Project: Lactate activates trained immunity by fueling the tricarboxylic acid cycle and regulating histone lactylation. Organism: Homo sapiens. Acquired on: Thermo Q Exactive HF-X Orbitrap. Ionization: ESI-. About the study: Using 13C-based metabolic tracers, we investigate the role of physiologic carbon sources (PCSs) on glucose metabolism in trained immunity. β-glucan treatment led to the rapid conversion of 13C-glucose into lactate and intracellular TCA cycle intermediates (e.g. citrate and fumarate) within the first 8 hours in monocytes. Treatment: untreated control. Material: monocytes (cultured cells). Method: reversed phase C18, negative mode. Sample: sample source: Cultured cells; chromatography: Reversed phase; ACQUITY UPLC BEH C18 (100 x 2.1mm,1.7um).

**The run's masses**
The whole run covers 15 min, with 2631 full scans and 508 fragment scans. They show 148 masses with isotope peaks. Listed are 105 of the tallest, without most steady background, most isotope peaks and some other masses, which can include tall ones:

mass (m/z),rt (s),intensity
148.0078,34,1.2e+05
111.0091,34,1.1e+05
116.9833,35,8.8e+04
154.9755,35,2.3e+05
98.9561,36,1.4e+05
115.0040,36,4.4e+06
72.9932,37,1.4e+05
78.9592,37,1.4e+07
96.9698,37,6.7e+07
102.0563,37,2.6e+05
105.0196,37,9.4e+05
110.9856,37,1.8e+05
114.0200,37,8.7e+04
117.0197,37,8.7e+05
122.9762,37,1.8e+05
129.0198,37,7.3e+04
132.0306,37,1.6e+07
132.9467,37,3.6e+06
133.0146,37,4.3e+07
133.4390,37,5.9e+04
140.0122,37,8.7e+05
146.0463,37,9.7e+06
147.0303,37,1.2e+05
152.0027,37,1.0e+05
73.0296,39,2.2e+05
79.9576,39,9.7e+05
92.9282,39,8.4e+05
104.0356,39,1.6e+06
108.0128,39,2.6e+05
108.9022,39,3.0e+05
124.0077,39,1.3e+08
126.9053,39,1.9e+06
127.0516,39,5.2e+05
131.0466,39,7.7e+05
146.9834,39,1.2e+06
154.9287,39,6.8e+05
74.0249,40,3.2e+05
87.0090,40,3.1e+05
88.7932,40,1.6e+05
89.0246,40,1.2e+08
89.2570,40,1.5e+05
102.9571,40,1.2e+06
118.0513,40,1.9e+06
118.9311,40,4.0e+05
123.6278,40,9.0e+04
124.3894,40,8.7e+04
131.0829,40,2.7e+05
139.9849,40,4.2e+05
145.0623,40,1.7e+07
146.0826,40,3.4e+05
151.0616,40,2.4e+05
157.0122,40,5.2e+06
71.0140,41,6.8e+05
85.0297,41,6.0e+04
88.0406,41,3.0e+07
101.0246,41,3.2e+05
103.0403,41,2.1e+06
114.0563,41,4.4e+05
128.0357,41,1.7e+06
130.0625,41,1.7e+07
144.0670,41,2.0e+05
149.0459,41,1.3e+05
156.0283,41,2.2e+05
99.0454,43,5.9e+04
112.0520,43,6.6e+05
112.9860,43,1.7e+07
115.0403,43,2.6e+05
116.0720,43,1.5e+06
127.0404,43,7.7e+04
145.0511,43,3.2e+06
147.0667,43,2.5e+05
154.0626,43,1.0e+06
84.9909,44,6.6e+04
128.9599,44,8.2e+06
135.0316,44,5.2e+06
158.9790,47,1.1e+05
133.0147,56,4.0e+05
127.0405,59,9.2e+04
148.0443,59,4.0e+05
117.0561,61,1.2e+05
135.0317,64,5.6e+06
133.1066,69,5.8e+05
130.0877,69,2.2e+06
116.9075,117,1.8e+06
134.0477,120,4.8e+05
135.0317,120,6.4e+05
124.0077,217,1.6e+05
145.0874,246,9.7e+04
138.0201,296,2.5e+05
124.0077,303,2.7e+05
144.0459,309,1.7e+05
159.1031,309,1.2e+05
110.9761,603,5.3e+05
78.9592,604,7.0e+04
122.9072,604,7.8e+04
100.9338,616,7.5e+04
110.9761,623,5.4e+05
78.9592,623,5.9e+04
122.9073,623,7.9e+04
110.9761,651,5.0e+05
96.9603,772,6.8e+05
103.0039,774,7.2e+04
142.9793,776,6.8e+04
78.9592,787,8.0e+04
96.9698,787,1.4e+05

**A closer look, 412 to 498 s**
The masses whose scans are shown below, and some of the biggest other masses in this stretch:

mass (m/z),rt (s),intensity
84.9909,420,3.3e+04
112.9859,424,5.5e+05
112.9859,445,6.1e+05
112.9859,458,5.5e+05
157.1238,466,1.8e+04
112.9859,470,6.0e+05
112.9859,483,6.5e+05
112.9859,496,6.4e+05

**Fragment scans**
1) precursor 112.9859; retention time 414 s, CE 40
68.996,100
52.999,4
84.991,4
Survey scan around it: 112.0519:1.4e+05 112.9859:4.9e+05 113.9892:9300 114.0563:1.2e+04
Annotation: [M-H]- of C2HF3O2, probably Trifluoroacetic acid, O=C(O)C(F)(F)F. Confidence 0.80.
Ranked candidates for C2HF3O2 [M-H]-:
Trifluoroacetic acid, O=C(O)C(F)(F)F, p=80%
not listed, p=20%
Fragment ions:
68.996 CF3- (loss of CO2)

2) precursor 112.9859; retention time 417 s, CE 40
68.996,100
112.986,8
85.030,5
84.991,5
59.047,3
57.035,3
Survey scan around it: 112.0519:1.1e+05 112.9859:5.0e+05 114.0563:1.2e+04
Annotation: [M-H]- of C2HF3O2; a weak lead is Trifluoroacetic acid, O=C(O)C(F)(F)F or something close to it. Confidence 0.52. Likely class: Carboxylic acids and derivatives.
Ranked candidates for C2HF3O2 [M-H]-:
Trifluoroacetic acid, O=C(O)C(F)(F)F, p=49%
not listed, p=51%
Fragment ions:
68.996 CF3- (loss of CO2)
84.991 CF3O- (loss of CO)
112.986 C2F3O2- (precursor)

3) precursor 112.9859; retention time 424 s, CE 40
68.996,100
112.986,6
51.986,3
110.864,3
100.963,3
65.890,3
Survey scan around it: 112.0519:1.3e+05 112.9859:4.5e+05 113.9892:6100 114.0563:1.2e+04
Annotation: Ion C2F3O2-, likely [M-H]- of C2HF3O2; structure open. Confidence 0.91. Likely class: Carboxylic acids and derivatives. A better scan would help confirm this.
Ranked candidates for C2HF3O2 [M-H]-:
Trifluoroacetic acid, O=C(O)C(F)(F)F, p=47%
2,2-difluoro-2-hydroxyacetyl fluoride, O=C(F)C(O)(F)F, p=8%
difluoromethyl carbonofluoridate, O=C(F)OC(F)F, p=4%
not listed, p=41%
Fragment ions:
68.996 CF3- (loss of CO2)
112.986 C2F3O2- (precursor)

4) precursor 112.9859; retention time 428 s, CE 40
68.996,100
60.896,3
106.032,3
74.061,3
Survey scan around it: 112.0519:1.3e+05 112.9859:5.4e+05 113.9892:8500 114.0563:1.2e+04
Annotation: Tentatively Trifluoroacetic acid, O=C(O)C(F)(F)F (C2HF3O2, [M-H]-). Confidence 0.60.
Ranked candidates for C2HF3O2 [M-H]-:
Trifluoroacetic acid, O=C(O)C(F)(F)F, p=60%
2,2-difluoro-2-hydroxyacetyl fluoride, O=C(F)C(O)(F)F, p=8%
3,3,4-trifluorodioxetane, FC1OOC1(F)F, p=4%
not listed, p=28%
Fragment ions:
68.996 CF3- (loss of CO2)

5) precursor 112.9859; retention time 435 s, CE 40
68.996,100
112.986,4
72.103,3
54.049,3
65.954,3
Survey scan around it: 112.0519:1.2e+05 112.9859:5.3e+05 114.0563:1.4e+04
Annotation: Ion C2F3O2-, likely [M-H]- of C2HF3O2; structure open. Confidence 0.97. Likely class: Carboxylic acids and derivatives.
Ranked candidates for C2HF3O2 [M-H]-:
Trifluoroacetic acid, O=C(O)C(F)(F)F, p=30%
2,2-difluoro-2-hydroxyacetyl fluoride, O=C(F)C(O)(F)F, p=5%
not listed, p=65%
Fragment ions:
68.996 CF3- (loss of CO2)
112.986 C2F3O2- (precursor)

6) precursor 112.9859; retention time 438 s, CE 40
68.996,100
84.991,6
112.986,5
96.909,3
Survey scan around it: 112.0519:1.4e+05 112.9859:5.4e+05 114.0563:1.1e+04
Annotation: Ion C2F3O2-, likely [M-H]- of C2HF3O2; structure open. A better scan would help confirm this. Confidence 0.91.
Ranked candidates for C2HF3O2 [M-H]-:
Trifluoroacetic acid, O=C(O)C(F)(F)F, p=27%
2,2-difluoro-2-hydroxyacetyl fluoride, O=C(F)C(O)(F)F, p=4%
not listed, p=69%
Fragment ions:
68.996 CF3- (loss of CO2)
84.991 CF3O- (loss of CO)
112.986 C2F3O2- (precursor)

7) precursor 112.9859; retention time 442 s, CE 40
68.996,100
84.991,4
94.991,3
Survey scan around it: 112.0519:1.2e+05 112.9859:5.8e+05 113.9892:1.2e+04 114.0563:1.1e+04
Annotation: Tentatively Trifluoroacetic acid, O=C(O)C(F)(F)F (C2HF3O2, [M-H]-). Confidence 0.51. Likely class: Carboxylic acids and derivatives. A better scan would help confirm this.
Ranked candidates for C2HF3O2 [M-H]-:
Trifluoroacetic acid, O=C(O)C(F)(F)F, p=51%
2,2-difluoro-2-hydroxyacetyl fluoride, O=C(F)C(O)(F)F, p=9%
3,3,4-trifluorodioxetane, FC1OOC1(F)F, p=4%
not listed, p=36%
Fragment ions:
68.996 CF3- (loss of CO2)

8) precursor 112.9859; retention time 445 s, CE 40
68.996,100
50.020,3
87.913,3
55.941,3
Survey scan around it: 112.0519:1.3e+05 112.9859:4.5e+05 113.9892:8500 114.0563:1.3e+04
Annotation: Ion C2F3O2-, likely [M-H]- of C2HF3O2; structure open. Confidence 0.90. Likely class: Carboxylic acids and derivatives. A better scan would help confirm this.
Ranked candidates for C2HF3O2 [M-H]-:
Trifluoroacetic acid, O=C(O)C(F)(F)F, p=42%
2,2-difluoro-2-hydroxyacetyl fluoride, O=C(F)C(O)(F)F, p=8%
3,3,4-trifluorodioxetane, FC1OOC1(F)F, p=3%
not listed, p=47%
Fragment ions:
68.996 CF3- (loss of CO2)

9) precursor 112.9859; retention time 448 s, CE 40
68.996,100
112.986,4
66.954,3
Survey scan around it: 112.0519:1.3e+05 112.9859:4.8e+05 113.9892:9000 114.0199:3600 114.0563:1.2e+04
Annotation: Ion C2F3O2-, likely [M-H]- of C2HF3O2; structure open. A better scan would help confirm this. Confidence 0.91.
Ranked candidates for C2HF3O2 [M-H]-:
Trifluoroacetic acid, O=C(O)C(F)(F)F, p=43%
2,2-difluoro-2-hydroxyacetyl fluoride, O=C(F)C(O)(F)F, p=6%
not listed, p=51%
Fragment ions:
68.996 CF3- (loss of CO2)
112.986 C2F3O2- (precursor)

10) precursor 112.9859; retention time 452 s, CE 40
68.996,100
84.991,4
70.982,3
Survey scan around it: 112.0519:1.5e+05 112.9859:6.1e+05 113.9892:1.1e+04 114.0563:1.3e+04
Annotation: Ion C2F3O2-, likely [M-H]- of C2HF3O2; structure open. Confidence 0.98. Likely class: Carboxylic acids and derivatives.
Ranked candidates for C2HF3O2 [M-H]-:
Trifluoroacetic acid, O=C(O)C(F)(F)F, p=47%
2,2-difluoro-2-hydroxyacetyl fluoride, O=C(F)C(O)(F)F, p=7%
not listed, p=46%
Fragment ions:
68.996 CF3- (loss of CO2)

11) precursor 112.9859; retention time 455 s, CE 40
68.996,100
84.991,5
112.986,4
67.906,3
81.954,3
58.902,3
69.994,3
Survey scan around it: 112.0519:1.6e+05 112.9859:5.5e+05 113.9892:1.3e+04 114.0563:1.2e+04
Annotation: [M-H]- of C2HF3O2, probably Trifluoroacetic acid, O=C(O)C(F)(F)F. Confidence 0.82. Likely class: Carboxylic acids and derivatives.
Ranked candidates for C2HF3O2 [M-H]-:
Trifluoroacetic acid, O=C(O)C(F)(F)F, p=82%
not listed, p=18%
Fragment ions:
68.996 CF3- (loss of CO2)
84.991 CF3O- (loss of CO)
112.986 C2F3O2- (precursor)

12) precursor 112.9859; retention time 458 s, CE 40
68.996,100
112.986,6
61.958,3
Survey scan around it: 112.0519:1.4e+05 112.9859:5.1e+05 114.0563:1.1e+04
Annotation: Tentatively Trifluoroacetic acid, O=C(O)C(F)(F)F (C2HF3O2, [M-H]-). Confidence 0.54. Likely class: Carboxylic acids and derivatives. A better scan would help confirm this.
Ranked candidates for C2HF3O2 [M-H]-:
Trifluoroacetic acid, O=C(O)C(F)(F)F, p=54%
2,2-difluoro-2-hydroxyacetyl fluoride, O=C(F)C(O)(F)F, p=10%
difluoromethyl carbonofluoridate, O=C(F)OC(F)F, p=4%
not listed, p=32%
Fragment ions:
68.996 CF3- (loss of CO2)
112.986 C2F3O2- (precursor)

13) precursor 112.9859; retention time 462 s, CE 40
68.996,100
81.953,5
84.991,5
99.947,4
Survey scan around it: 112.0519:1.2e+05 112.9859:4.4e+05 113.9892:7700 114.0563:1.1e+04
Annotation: [M-H]- of C2HF3O2, probably Trifluoroacetic acid, O=C(O)C(F)(F)F. Confidence 0.82. Likely class: Carboxylic acids and derivatives.
Ranked candidates for C2HF3O2 [M-H]-:
Trifluoroacetic acid, O=C(O)C(F)(F)F, p=82%
not listed, p=18%
Fragment ions:
68.996 CF3- (loss of CO2)
84.991 CF3O- (loss of CO)

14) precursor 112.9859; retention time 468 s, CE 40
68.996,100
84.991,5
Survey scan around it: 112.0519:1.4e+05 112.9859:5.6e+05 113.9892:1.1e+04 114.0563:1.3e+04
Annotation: [M-H]- of C2HF3O2; a weak lead is Trifluoroacetic acid, O=C(O)C(F)(F)F or something close to it. Confidence 0.52. Likely class: Carboxylic acids and derivatives.
Ranked candidates for C2HF3O2 [M-H]-:
Trifluoroacetic acid, O=C(O)C(F)(F)F, p=48%
not listed, p=52%
Fragment ions:
68.996 CF3- (loss of CO2)
84.991 CF3O- (loss of CO)

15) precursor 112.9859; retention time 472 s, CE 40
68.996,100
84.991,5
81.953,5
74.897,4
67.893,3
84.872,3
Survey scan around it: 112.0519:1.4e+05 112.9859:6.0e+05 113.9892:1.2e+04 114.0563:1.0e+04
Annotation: [M-H]- of C2HF3O2, probably Trifluoroacetic acid, O=C(O)C(F)(F)F. Confidence 0.82. Likely class: Carboxylic acids and derivatives.
Ranked candidates for C2HF3O2 [M-H]-:
Trifluoroacetic acid, O=C(O)C(F)(F)F, p=82%
not listed, p=18%
Fragment ions:
68.996 CF3- (loss of CO2)
84.991 CF3O- (loss of CO)

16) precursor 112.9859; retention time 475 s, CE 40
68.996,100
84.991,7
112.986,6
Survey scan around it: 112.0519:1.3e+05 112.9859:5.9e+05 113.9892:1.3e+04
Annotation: [M-H]- of C2HF3O2; a weak lead is Trifluoroacetic acid, O=C(O)C(F)(F)F or something close to it. Confidence 0.52. Likely class: Carboxylic acids and derivatives.
Ranked candidates for C2HF3O2 [M-H]-:
Trifluoroacetic acid, O=C(O)C(F)(F)F, p=48%
not listed, p=52%
Fragment ions:
68.996 CF3- (loss of CO2)
84.991 CF3O- (loss of CO)
112.986 C2F3O2- (precursor)

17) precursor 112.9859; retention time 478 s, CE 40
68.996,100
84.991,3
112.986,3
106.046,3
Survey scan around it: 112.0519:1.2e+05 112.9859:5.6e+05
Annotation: [M-H]- of C2HF3O2, probably Trifluoroacetic acid, O=C(O)C(F)(F)F. A better scan would help confirm this. Confidence 0.76.
Ranked candidates for C2HF3O2 [M-H]-:
Trifluoroacetic acid, O=C(O)C(F)(F)F, p=76%
not listed, p=24%
Fragment ions:
68.996 CF3- (loss of CO2)
112.986 C2F3O2- (precursor)

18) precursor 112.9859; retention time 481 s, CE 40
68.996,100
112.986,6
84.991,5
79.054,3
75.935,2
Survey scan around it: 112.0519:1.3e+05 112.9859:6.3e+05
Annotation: [M-H]- of C2HF3O2, probably Trifluoroacetic acid, O=C(O)C(F)(F)F. Confidence 0.80. Likely class: Carboxylic acids and derivatives.
Ranked candidates for C2HF3O2 [M-H]-:
Trifluoroacetic acid, O=C(O)C(F)(F)F, p=80%
not listed, p=20%
Fragment ions:
68.996 CF3- (loss of CO2)
84.991 CF3O- (loss of CO)
112.986 C2F3O2- (precursor)

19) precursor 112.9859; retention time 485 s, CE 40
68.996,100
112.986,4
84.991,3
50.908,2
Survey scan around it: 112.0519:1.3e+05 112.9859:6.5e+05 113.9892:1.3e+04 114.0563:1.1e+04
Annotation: [M-H]- of C2HF3O2, probably Trifluoroacetic acid, O=C(O)C(F)(F)F. Confidence 0.77. Likely class: Carboxylic acids and derivatives. A better scan would help confirm this.
Ranked candidates for C2HF3O2 [M-H]-:
Trifluoroacetic acid, O=C(O)C(F)(F)F, p=77%
not listed, p=23%
Fragment ions:
68.996 CF3- (loss of CO2)
112.986 C2F3O2- (precursor)

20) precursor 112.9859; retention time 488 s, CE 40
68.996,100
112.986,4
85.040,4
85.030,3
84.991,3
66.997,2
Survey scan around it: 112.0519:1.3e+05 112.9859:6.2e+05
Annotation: [M-H]- of C2HF3O2; a weak lead is Trifluoroacetic acid, O=C(O)C(F)(F)F or something close to it. Confidence 0.52. Likely class: Carboxylic acids and derivatives.
Ranked candidates for C2HF3O2 [M-H]-:
Trifluoroacetic acid, O=C(O)C(F)(F)F, p=49%
not listed, p=51%
Fragment ions:
68.996 CF3- (loss of CO2)
112.986 C2F3O2- (precursor)

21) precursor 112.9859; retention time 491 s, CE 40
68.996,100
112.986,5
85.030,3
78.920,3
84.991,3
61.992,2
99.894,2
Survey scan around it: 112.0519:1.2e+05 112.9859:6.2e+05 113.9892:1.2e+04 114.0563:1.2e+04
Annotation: [M-H]- of C2HF3O2; a weak lead is Trifluoroacetic acid, O=C(O)C(F)(F)F or something close to it. Confidence 0.52. Likely class: Carboxylic acids and derivatives.
Ranked candidates for C2HF3O2 [M-H]-:
Trifluoroacetic acid, O=C(O)C(F)(F)F, p=49%
not listed, p=51%
Fragment ions:
68.996 CF3- (loss of CO2)
112.986 C2F3O2- (precursor)

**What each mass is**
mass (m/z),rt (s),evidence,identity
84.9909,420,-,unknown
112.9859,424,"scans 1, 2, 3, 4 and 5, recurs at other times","likely Trifluoroacetic acid, C2HF3O2 [M-H]-, usually a lab contaminant (perhaps background, or a peak's tail)"
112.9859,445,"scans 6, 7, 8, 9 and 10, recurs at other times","tentatively Trifluoroacetic acid, C2HF3O2 [M-H]-, usually a lab contaminant (perhaps background, or a peak's tail)"
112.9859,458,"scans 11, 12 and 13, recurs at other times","likely Trifluoroacetic acid, C2HF3O2 [M-H]-, usually a lab contaminant (perhaps background, or a peak's tail)"
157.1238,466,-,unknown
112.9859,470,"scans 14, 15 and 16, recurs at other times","likely Trifluoroacetic acid, C2HF3O2 [M-H]-, usually a lab contaminant (perhaps background, or a peak's tail)"
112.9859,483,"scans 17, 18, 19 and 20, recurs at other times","likely Trifluoroacetic acid, C2HF3O2 [M-H]-, usually a lab contaminant (perhaps background, or a peak's tail)"
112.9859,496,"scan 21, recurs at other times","tentatively Trifluoroacetic acid or an isomer, C2HF3O2 [M-H]-, usually a lab contaminant (perhaps background, or a peak's tail)"